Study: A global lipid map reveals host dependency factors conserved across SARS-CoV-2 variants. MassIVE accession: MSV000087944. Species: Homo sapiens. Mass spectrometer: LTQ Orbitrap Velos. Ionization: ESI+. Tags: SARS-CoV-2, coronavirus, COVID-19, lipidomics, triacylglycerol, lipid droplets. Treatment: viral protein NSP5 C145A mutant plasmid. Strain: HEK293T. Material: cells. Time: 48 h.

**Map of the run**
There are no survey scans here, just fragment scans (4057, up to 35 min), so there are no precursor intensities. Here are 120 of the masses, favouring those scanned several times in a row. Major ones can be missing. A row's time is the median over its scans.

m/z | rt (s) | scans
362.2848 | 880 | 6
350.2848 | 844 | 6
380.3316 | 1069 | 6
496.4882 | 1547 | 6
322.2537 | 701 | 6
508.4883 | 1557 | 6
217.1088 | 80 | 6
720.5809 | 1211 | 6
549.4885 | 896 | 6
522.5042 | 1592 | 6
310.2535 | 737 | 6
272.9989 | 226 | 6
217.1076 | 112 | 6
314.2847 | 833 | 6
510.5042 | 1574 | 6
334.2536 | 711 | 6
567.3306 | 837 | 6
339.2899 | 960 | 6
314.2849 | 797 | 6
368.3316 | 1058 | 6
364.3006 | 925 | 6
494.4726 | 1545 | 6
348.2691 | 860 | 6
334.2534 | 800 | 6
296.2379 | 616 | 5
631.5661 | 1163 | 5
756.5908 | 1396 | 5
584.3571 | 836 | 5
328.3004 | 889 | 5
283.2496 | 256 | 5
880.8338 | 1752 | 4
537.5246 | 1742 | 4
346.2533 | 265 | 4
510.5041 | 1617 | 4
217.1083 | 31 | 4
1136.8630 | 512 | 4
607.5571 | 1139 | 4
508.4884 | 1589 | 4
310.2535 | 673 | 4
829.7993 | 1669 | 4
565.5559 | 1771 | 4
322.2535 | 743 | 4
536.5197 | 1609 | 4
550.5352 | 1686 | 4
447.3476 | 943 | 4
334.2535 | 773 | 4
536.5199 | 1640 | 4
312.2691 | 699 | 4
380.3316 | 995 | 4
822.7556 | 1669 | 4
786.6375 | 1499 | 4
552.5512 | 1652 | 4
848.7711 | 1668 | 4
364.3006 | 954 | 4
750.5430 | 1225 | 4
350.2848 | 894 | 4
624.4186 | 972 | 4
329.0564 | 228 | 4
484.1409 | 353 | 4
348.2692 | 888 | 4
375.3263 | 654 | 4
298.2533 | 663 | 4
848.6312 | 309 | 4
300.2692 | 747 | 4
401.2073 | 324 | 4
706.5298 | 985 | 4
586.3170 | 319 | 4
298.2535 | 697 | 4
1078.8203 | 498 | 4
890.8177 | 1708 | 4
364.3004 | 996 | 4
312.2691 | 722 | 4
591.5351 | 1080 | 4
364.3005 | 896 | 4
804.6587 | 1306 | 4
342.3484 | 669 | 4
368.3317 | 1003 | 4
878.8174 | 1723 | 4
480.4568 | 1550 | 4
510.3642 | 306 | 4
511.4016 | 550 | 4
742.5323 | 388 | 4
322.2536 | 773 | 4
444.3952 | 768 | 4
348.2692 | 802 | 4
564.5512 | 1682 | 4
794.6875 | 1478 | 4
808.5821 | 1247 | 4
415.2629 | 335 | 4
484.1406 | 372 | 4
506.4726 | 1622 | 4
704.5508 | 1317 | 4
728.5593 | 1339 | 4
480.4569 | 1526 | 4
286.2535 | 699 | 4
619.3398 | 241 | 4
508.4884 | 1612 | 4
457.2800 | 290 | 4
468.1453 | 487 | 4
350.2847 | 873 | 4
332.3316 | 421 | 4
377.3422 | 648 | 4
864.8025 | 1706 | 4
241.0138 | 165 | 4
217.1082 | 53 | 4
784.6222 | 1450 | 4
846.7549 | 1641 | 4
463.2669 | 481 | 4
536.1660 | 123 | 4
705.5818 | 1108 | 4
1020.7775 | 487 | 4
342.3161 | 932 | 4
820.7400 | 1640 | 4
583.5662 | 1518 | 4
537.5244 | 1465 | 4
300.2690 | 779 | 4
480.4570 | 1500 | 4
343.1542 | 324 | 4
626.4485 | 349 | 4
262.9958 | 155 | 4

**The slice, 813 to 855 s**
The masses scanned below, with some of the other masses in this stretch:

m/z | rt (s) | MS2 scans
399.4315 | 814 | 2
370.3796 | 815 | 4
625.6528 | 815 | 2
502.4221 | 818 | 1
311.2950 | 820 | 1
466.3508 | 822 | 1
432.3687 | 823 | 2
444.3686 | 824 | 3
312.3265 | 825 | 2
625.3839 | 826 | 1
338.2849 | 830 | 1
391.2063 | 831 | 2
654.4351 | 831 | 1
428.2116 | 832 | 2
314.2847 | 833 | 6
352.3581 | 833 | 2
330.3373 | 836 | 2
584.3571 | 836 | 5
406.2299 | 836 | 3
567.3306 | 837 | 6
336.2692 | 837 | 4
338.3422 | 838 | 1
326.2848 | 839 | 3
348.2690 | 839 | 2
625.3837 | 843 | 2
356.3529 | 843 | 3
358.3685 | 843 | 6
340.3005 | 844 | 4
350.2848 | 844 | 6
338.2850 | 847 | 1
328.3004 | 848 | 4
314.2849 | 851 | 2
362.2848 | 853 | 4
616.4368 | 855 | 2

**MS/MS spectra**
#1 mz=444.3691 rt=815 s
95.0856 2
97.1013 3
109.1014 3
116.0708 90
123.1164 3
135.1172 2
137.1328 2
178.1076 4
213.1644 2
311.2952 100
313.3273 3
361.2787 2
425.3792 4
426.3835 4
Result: Likely formula C25H49NO5 ([M+H]+, ion C25H50NO5+). Estimated probability 0.94.
Peaks:
311.2952: C20H39O2+ loss of C5H11NO3
116.0708: C5H10NO2+

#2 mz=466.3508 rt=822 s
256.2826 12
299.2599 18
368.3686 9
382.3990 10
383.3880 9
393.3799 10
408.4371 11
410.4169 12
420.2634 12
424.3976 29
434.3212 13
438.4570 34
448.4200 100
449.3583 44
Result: Elutes with scan 1, and together they fit one molecule, C25H49NO5, as [M+H]+ there and [M+Na]+ here. So this ion is probably C25H49NNaO5+.

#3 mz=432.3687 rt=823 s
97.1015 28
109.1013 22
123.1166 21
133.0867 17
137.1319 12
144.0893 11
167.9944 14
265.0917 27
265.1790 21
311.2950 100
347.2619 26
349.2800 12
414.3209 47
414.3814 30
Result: Tentative composition C24H50NO5+.

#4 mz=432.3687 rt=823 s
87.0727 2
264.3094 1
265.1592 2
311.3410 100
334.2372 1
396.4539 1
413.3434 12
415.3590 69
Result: Tentative composition C24H50NO5+. This scan alone may not settle the call.

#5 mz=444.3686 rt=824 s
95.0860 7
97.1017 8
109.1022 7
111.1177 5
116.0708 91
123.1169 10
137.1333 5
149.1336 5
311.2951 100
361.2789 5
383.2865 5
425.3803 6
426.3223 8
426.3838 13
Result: Likely formula C25H49NO5 ([M+H]+, ion C25H50NO5+). Estimated probability 0.89.
Peaks:
311.2951: C20H39O2+ loss of C5H11NO3
149.1336: C11H17+
137.1333: C10H17+
123.1169: C9H15+
116.0708: C5H10NO2+
111.1177: C8H15+
109.1022: C8H13+
97.1017: C7H13+
95.0860: C7H11+

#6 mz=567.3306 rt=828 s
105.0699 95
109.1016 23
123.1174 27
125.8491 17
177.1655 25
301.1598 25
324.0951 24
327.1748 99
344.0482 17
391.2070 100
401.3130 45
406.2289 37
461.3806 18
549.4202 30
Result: Tentative composition C29H52KO8+. This ion alone may not settle the call.

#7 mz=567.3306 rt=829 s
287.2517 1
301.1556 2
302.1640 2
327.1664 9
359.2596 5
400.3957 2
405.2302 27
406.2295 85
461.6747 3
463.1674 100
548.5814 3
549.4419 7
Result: Tentative composition C29H52KO8+. This ion alone may not settle the call. Some main peaks are unassigned, so the spectrum may be mixed.

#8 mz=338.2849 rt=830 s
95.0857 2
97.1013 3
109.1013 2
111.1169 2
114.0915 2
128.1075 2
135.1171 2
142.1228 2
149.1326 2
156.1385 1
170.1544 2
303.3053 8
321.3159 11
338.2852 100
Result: Low-mass fragments fit 149.1326 C11H17+, 135.1171 C10H15+, 128.1075 C7H14NO+, 114.0915 C6H12NO+, 111.1169 C8H15+, 109.1013 C8H13+, 97.1013 C7H13+, 95.0857 C7H11+. No formula scored well. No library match.

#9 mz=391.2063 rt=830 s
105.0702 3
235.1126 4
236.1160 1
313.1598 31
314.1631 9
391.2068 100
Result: Losses from the precursor: C6H6 to 313.1598. Low-mass fragments fit 105.0702 C8H9+. No formula scored well. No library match.

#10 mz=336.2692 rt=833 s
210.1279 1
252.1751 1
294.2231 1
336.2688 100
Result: Likely formula C24H33N ([M+H]+, ion C24H34N+). Estimated probability 0.71.
Peaks:
336.2688: C24H34N+ precursor
294.2231: C21H28N+ loss of C3H6
252.1751: C18H22N+ loss of C6H12
210.1279: C15H16N+ loss of C9H18

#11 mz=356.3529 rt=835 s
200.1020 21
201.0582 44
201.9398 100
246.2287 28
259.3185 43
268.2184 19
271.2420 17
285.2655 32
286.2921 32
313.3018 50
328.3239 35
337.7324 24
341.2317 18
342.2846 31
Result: Tentative composition C22H46NO2+. Some main peaks are unassigned, so the spectrum may be mixed.

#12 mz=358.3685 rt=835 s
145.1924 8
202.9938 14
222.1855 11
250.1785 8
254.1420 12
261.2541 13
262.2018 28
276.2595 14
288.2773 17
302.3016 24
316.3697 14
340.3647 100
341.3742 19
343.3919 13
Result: Tentative composition C22H48NO2+. Some main peaks are unassigned, so the spectrum may be mixed.

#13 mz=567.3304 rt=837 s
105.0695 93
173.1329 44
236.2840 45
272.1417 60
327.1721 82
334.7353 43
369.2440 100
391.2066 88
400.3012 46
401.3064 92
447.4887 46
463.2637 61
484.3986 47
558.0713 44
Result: Tentative composition C29H52KO8+. This ion alone may not settle the call.

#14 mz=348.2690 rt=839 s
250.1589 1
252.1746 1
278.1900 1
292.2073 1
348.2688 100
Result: Composition C25H34N+; not identified further. Estimated probability 0.99.
Peaks:
348.2688: C25H34N+ precursor
292.2073: C21H26N+ loss of C4H8
278.1900: C20H24N+ loss of C5H10
252.1746: C18H22N+ loss of C7H12
250.1589: C18H20N+ loss of C7H14
Chance of each structure for C25H33N [M+H]+:
C=CC1=CN2C(=CC1=C)c1cc(CC)c(CCC)cc1CC2C(C)(C)C 0.07
C=C(C)C1=CN2C(=CC1=C)c1cc(C)c(CCC)cc1CC2C(C)(C)C 0.04
not listed 0.89

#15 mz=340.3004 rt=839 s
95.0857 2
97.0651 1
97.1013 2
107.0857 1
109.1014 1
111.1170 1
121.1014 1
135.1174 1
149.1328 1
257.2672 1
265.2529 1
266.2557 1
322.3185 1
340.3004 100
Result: Tentative composition C24H38N+. This scan alone may not settle the call. Estimated probability 0.72.
Peaks:
340.3004: C24H38N+ precursor
149.1328: C11H17+ loss of C13H21N
135.1174: C10H15+
121.1014: C9H13+
111.1170: C8H15+
109.1014: C8H13+
107.0857: C8H11+
97.1013: C7H13+
95.0857: C7H11+

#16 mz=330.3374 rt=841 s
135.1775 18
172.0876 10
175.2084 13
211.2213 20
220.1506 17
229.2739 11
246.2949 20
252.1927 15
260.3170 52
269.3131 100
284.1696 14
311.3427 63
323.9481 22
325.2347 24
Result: Tentative composition C20H44NO2+. This scan alone may not settle the call. Some main peaks are unassigned, so the spectrum may be mixed.

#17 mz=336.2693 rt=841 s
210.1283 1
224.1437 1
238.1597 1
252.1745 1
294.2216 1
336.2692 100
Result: Composition C24H34N+; not identified further. Estimated probability 1.00.
Peaks:
336.2692: C24H34N+ precursor
294.2216: C21H28N+ loss of C3H6
252.1745: C18H22N+ loss of C6H12
238.1597: C17H20N+ loss of C7H14
224.1437: C16H18N+ loss of C8H16
210.1283: C15H16N+ loss of C9H18

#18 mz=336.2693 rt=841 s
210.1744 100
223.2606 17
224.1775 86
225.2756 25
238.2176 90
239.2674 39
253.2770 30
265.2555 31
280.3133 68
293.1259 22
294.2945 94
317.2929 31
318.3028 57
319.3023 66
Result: Composition C24H34N+; not identified further. This scan alone may not settle the call. Some main peaks are unassigned, so the spectrum may be mixed.

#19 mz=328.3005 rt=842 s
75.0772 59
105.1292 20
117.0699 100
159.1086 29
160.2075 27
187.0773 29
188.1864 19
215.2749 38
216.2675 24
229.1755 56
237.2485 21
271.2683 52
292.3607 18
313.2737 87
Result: Low-mass fragments fit 117.0699 C9H9+. No formula scored well. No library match.

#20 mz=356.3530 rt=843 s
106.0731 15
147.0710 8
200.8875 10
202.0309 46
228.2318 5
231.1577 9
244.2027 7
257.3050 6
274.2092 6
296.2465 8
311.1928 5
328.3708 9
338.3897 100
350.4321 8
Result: Tentative composition C22H46NO2+. Some main peaks are unassigned, so the spectrum may be mixed.

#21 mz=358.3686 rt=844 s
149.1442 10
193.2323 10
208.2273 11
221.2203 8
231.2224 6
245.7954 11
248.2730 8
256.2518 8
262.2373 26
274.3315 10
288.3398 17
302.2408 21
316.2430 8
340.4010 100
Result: Tentative composition C22H48NO2+. Some main peaks are unassigned, so the spectrum may be mixed.

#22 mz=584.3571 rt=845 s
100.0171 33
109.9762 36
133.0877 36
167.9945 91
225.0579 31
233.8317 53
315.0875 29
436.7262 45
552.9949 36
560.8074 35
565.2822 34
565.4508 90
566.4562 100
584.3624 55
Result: Tentative composition C29H55KNO8+. This ion alone may not settle the call.

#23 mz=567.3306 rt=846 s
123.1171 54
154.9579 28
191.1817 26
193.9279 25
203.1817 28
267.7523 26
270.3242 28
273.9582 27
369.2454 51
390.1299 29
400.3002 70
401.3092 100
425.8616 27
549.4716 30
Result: Tentative composition C29H52KO8+. This ion alone may not settle the call.

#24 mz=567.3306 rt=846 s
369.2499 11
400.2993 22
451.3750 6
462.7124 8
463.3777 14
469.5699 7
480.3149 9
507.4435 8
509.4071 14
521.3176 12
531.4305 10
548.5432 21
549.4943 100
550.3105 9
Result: Tentative composition C29H52KO8+. This ion alone may not settle the call. Some main peaks are unassigned, so the spectrum may be mixed.

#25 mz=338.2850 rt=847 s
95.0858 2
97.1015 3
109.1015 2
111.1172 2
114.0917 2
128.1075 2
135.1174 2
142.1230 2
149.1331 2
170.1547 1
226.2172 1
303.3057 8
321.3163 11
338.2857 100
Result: Low-mass fragments fit 149.1331 C11H17+, 135.1174 C10H15+, 128.1075 C7H14NO+, 114.0917 C6H12NO+, 111.1172 C8H15+, 109.1015 C8H13+, 97.1015 C7H13+, 95.0858 C7H11+. No formula scored well. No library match.

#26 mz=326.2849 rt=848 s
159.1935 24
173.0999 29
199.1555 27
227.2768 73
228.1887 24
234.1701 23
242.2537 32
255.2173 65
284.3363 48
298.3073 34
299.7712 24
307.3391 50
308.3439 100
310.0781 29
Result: Tentative composition C23H36N+. This scan alone may not settle the call. Some main peaks are unassigned, so the spectrum may be mixed.

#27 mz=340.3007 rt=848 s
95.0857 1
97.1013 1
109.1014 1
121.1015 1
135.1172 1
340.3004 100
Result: Tentative composition C24H38N+. Estimated probability 0.62.
Peaks:
340.3004: C24H38N+ precursor
135.1172: C10H15+
121.1015: C9H13+
109.1014: C8H13+
97.1013: C7H13+
95.0857: C7H11+

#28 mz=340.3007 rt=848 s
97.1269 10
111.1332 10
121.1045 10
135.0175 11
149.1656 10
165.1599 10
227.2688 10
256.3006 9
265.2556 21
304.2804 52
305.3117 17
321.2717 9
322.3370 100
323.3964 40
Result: Tentative composition C24H38N+. This scan alone may not settle the call. Some main peaks are unassigned, so the spectrum may be mixed.

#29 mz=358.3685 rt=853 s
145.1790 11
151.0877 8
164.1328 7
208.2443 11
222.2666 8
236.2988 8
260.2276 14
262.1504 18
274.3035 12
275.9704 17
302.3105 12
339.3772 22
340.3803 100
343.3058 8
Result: Tentative composition C22H48NO2+. Some main peaks are unassigned, so the spectrum may be mixed.

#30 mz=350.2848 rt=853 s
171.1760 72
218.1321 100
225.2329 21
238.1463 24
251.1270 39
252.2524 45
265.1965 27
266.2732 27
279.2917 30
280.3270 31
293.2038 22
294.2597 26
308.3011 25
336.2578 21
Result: No formula scored well. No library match.

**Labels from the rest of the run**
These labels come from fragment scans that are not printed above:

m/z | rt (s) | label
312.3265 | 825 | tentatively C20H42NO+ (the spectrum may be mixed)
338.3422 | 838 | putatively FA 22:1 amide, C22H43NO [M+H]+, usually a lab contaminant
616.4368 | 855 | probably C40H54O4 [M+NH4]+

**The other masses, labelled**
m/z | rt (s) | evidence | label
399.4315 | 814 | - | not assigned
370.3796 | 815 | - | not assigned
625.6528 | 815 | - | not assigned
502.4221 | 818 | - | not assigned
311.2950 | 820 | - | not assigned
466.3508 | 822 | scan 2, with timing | probably [M+Na]+ of the molecule that gives 444.3686 (C25H49NO5)
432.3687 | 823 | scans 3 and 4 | tentatively C24H50NO5+
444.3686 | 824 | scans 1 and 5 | probably C25H49NO5 [M+H]+
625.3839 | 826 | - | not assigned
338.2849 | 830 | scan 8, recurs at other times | not assigned (perhaps background, or a peak's tail)
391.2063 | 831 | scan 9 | not assigned
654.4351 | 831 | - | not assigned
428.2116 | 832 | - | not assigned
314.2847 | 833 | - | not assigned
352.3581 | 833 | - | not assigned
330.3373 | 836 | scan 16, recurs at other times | tentatively C20H44NO2+ (the spectrum may be mixed) (perhaps background, or a peak's tail)
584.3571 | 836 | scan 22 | tentatively C29H55KNO8+
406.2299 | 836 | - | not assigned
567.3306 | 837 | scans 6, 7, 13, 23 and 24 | tentatively C29H52KO8+
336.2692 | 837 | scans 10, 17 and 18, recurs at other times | probably C24H33N [M+H]+ (perhaps background, or a peak's tail)
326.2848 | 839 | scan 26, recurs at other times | tentatively C23H36N+ (the spectrum may be mixed) (perhaps background, or a peak's tail)
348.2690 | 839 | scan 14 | C25H34N+
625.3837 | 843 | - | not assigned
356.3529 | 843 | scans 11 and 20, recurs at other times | tentatively C22H46NO2+ (the spectrum may be mixed) (perhaps background, or a peak's tail)
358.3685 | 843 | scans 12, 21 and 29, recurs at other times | tentatively C22H48NO2+ (the spectrum may be mixed) (perhaps background, or a peak's tail)
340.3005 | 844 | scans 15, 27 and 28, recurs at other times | tentatively C24H38N+ (perhaps background, or a peak's tail)
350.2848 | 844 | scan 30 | not assigned
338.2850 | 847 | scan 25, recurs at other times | not assigned (perhaps background, or a peak's tail)
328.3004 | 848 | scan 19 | not assigned
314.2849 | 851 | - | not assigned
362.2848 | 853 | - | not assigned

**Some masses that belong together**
- At 824 s, 2 masses probably come from one molecule, C25H49NO5: 444.3686 [M+H]+ and 466.3508 [M+Na]+.